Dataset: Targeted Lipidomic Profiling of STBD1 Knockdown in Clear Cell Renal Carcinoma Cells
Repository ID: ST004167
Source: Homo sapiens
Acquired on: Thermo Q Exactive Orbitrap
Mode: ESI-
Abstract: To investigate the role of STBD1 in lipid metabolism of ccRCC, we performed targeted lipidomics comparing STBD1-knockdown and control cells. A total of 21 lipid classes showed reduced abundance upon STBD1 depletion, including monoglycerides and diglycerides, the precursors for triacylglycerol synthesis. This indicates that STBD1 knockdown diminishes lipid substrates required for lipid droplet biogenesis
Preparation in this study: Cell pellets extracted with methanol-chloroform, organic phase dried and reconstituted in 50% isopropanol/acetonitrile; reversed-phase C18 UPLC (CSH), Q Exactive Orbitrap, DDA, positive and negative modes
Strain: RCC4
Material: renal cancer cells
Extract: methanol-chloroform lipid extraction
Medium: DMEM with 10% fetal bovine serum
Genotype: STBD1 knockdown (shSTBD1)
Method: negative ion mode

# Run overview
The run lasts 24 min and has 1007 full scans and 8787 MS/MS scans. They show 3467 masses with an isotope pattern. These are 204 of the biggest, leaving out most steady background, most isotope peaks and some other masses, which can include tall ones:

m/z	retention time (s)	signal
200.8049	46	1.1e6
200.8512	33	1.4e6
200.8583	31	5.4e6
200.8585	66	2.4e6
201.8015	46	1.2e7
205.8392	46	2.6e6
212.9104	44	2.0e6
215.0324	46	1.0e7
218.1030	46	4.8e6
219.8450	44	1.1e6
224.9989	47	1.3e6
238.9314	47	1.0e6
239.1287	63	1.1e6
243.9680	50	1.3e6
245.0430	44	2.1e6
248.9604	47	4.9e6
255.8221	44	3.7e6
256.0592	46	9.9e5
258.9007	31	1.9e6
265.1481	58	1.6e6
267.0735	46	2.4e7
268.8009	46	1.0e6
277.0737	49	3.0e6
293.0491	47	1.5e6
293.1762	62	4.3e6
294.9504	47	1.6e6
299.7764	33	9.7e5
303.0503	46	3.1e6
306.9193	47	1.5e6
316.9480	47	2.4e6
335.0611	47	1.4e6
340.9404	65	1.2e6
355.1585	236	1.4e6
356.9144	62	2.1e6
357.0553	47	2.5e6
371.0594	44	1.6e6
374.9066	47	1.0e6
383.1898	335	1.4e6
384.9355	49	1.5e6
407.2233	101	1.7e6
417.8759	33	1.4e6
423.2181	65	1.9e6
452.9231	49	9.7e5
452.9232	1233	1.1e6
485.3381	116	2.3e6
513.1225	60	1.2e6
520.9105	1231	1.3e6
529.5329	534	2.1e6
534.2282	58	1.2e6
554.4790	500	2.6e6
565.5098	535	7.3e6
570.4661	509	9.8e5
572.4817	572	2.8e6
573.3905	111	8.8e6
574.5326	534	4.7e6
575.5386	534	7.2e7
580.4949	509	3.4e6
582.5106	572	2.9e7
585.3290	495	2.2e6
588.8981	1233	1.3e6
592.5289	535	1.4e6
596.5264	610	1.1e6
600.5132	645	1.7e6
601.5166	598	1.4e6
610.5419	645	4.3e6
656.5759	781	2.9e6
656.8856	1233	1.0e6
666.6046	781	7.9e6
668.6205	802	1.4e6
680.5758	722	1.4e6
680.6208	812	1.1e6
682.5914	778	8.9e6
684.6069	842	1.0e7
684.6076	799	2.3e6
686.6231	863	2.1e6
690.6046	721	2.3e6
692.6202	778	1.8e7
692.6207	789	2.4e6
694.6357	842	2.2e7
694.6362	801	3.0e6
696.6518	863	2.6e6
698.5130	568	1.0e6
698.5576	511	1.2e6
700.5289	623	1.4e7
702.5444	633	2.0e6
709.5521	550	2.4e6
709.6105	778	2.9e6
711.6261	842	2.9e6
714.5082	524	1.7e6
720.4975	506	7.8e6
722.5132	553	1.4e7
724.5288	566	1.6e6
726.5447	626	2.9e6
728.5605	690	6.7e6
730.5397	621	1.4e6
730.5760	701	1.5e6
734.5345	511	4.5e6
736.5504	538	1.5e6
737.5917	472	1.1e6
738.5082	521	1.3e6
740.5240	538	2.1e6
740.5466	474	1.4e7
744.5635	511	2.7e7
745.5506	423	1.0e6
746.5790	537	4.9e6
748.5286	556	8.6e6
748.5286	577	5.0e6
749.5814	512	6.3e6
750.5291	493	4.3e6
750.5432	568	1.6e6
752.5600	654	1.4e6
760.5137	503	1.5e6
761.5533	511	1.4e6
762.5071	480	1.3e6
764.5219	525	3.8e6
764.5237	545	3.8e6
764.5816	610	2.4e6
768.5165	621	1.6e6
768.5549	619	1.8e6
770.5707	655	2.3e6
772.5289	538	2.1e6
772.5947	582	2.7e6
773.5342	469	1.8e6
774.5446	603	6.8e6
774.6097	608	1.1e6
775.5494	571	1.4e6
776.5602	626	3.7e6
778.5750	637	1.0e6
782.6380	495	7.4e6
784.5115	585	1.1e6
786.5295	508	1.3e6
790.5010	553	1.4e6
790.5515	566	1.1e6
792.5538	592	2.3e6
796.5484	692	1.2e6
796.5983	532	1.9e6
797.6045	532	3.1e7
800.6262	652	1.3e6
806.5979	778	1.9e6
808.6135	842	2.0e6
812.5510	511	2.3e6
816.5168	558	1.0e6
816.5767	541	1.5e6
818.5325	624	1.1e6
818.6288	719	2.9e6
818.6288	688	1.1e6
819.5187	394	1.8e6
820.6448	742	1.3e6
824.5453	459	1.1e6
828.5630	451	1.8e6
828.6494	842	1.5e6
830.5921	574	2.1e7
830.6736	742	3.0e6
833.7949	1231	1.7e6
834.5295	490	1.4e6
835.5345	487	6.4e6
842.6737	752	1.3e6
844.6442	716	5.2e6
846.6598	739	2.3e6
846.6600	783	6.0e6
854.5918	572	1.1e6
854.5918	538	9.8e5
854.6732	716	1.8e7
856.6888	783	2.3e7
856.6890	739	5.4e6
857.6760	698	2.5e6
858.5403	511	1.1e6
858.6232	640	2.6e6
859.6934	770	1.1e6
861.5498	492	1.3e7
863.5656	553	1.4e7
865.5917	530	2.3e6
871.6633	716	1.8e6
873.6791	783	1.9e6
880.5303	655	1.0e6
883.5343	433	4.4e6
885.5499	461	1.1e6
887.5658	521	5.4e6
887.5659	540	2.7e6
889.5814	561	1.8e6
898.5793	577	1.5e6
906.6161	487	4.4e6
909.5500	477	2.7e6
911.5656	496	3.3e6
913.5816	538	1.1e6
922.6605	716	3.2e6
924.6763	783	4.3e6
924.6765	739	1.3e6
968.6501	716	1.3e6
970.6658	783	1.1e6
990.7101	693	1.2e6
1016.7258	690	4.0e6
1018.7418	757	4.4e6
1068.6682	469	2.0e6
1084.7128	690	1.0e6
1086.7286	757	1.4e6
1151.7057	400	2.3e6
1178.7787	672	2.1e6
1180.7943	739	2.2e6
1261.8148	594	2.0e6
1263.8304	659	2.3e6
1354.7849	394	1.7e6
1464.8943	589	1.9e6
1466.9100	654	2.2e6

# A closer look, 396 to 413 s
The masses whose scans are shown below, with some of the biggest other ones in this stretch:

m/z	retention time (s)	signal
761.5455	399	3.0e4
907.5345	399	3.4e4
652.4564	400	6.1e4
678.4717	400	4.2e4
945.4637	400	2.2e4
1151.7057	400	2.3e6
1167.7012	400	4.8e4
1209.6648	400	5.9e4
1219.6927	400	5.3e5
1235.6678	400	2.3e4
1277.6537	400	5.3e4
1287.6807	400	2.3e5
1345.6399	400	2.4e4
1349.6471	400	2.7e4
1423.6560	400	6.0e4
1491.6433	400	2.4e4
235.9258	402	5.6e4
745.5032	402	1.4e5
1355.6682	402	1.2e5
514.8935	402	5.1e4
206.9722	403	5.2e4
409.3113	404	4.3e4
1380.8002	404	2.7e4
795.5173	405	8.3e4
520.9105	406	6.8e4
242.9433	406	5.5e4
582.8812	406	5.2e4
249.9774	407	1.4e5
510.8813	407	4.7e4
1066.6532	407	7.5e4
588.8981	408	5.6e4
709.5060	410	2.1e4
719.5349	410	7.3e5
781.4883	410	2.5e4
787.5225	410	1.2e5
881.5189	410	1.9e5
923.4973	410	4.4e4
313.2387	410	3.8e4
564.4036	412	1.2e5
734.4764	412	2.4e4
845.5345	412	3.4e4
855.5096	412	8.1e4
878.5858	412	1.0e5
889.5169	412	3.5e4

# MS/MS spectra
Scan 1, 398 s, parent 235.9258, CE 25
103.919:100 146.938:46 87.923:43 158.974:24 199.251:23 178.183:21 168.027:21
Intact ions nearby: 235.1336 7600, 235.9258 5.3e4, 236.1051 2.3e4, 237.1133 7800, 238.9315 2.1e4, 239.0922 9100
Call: Reads as inorganic or metal-containing ion.

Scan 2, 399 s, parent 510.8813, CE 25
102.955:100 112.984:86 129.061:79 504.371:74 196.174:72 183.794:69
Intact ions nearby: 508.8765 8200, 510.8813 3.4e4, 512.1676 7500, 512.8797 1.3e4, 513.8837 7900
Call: Reads as inorganic or metal-containing ion. This scan alone may not settle the call.

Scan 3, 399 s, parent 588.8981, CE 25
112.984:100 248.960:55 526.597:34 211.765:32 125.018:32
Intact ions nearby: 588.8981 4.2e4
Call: Reads as inorganic or metal-containing ion.

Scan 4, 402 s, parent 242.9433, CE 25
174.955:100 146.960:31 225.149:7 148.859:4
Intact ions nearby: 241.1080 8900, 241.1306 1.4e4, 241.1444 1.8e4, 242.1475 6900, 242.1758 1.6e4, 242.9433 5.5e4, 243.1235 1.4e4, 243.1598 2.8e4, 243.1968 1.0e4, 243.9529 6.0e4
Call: Reads as inorganic or metal-containing ion. This scan alone may not settle the call.

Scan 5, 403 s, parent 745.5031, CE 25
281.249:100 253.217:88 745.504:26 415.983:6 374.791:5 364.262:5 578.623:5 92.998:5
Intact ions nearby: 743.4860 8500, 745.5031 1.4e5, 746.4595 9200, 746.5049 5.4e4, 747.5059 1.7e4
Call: Likely formula C40H75O10P ([M-H]-, ion C40H74O10P-).
Annotated peaks: 745.504 C40H74O10P- precursor | 281.249 C18H33O2- | 253.217 C16H29O2-

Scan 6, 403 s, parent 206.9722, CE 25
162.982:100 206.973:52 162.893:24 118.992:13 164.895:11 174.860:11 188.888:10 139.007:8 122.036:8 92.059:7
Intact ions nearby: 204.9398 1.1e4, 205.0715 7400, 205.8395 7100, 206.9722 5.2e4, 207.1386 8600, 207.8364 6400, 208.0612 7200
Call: Reads as inorganic or metal-containing ion.

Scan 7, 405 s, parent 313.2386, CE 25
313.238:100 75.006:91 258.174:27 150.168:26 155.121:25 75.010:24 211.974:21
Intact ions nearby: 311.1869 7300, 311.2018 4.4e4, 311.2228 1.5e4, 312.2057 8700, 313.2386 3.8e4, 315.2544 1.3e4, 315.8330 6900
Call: Tentative composition C18H33O4-. Some main peaks are unassigned, so the spectrum may be mixed.

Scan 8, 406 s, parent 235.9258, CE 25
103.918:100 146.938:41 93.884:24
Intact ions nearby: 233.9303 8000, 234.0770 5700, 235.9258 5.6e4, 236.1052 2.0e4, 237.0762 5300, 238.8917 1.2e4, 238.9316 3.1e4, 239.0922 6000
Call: Reads as inorganic or metal-containing ion. This scan alone may not settle the call.

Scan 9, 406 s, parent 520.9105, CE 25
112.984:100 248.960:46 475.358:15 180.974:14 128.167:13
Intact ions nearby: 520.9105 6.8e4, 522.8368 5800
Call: Reads as inorganic or metal-containing ion.

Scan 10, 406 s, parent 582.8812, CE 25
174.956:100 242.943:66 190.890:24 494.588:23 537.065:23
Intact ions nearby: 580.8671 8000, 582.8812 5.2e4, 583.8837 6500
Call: Reads as inorganic or metal-containing ion.

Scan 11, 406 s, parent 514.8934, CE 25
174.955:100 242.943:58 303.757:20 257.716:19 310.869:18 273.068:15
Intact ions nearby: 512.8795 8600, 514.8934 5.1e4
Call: Reads as inorganic or metal-containing ion. This scan alone may not settle the call.

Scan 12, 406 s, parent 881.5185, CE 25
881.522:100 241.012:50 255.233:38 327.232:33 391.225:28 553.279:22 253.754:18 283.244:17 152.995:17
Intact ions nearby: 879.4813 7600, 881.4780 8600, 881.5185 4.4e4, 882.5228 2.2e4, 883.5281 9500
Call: Lipid: PI 16:0_22:6 (C47H79O13P, [M-H]-). Chain lengths come from the fragments; sn-positions and double-bond positions are open.
Annotated peaks: 881.522 C47H78O13P- precursor | 553.279 C25H46O11P- | 391.225 C19H36O6P- | 327.232 C22H31O2- | 283.244 C21H31- | 255.233 C16H31O2- | 241.012 C6H10O8P-

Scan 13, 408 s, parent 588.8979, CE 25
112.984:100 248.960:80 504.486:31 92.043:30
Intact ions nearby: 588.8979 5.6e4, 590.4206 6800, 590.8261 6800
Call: Reads as inorganic or metal-containing ion.

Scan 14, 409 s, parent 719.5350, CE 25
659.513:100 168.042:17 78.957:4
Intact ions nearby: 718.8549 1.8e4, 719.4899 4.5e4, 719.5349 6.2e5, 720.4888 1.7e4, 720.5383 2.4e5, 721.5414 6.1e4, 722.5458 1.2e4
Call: Level 3: SM 32:1;O2 | C37H75N2O6P | [M+HCOO]-.
Annotated peaks: 659.513 C36H72N2O6P- | 168.042 C4H11NO4P-

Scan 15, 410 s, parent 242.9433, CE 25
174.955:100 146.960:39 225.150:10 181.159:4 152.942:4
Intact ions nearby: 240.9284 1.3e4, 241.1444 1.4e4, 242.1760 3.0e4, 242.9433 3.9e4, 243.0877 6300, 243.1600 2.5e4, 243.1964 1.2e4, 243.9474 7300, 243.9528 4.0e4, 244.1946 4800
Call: Reads as inorganic or metal-containing ion. This scan alone may not settle the call. The spectrum may be mixed.

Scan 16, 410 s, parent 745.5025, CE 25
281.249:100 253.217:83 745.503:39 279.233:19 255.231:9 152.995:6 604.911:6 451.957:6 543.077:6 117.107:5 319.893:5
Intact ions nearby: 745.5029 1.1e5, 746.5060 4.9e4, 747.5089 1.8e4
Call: Lipid: PG 16:1_18:1 (C40H75O10P, [M-H]-).
Annotated peaks: 745.503 C40H74O10P- precursor | 281.249 C18H33O2- | 279.233 C18H31O2- | 253.217 C16H29O2-

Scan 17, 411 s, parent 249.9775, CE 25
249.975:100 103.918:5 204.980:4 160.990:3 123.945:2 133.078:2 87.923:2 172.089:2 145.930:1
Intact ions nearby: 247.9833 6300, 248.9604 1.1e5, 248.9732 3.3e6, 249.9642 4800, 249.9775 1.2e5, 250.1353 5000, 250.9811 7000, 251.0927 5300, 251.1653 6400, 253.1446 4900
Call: Reads as inorganic or metal-containing ion.

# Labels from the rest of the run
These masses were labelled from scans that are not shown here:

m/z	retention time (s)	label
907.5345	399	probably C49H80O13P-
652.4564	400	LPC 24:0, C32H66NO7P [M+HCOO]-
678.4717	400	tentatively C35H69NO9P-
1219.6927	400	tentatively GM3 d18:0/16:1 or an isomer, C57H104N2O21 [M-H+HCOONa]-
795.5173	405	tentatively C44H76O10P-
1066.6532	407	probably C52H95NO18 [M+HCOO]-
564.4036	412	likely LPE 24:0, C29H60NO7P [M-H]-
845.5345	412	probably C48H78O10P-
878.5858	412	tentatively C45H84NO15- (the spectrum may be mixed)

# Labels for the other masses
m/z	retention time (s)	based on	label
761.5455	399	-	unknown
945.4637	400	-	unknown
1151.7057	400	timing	probably [M-H]- of the molecule that gives 1219.6927 (tentatively GM3 d18:0/16:1 or an isomer)
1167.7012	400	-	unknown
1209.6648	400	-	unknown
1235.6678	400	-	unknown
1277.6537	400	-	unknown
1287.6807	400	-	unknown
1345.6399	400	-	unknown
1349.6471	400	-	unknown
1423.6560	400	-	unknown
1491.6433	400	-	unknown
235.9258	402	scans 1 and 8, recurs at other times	probably an inorganic or metal-containing ion (perhaps background, or a peak's tail)
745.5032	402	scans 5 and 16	PG 16:1_18:1 or its isomer BMP, C40H75O10P [M-H]-
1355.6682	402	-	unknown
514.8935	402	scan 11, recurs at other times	probably an inorganic or metal-containing ion (perhaps background, or a peak's tail)
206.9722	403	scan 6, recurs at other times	probably an inorganic or metal-containing ion (perhaps background, or a peak's tail)
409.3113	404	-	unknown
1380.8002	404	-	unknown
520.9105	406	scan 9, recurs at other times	probably an inorganic or metal-containing ion (perhaps background, or a peak's tail)
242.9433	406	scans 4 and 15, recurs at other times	probably an inorganic or metal-containing ion (perhaps background, or a peak's tail)
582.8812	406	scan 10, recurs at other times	probably an inorganic or metal-containing ion (perhaps background, or a peak's tail)
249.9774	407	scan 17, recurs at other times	probably an inorganic or metal-containing ion (perhaps background, or a peak's tail)
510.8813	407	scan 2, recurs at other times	probably an inorganic or metal-containing ion (perhaps background, or a peak's tail)
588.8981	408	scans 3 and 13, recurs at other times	probably an inorganic or metal-containing ion (perhaps background, or a peak's tail)
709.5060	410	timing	probably [M+Cl]- of the molecule that gives 719.5349 (SM 32:1;O2)
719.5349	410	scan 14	SM 32:1;O2, C37H75N2O6P [M+HCOO]-
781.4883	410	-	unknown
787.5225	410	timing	probably [M+HCOO+HCOONa]- of the molecule that gives 719.5349 (SM 32:1;O2)
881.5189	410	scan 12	PI 16:0_22:6, C47H79O13P [M-H]-
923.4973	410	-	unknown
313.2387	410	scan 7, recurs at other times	tentatively C18H33O4- (the spectrum may be mixed) (perhaps background, or a peak's tail)
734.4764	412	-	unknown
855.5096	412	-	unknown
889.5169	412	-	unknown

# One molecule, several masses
- At 400 s, 2 masses probably come from one molecule, tentatively GM3 d18:0/16:1 or an isomer (C57H104N2O21): 1219.6927 [M-H+HCOONa]- and 1151.7057 [M-H]-.
- At 410 s, 3 masses probably come from one molecule, SM 32:1;O2 (C37H75N2O6P): 719.5349 [M+HCOO]-, 709.5060 [M+Cl]- and 787.5225 [M+HCOO+HCOONa]-.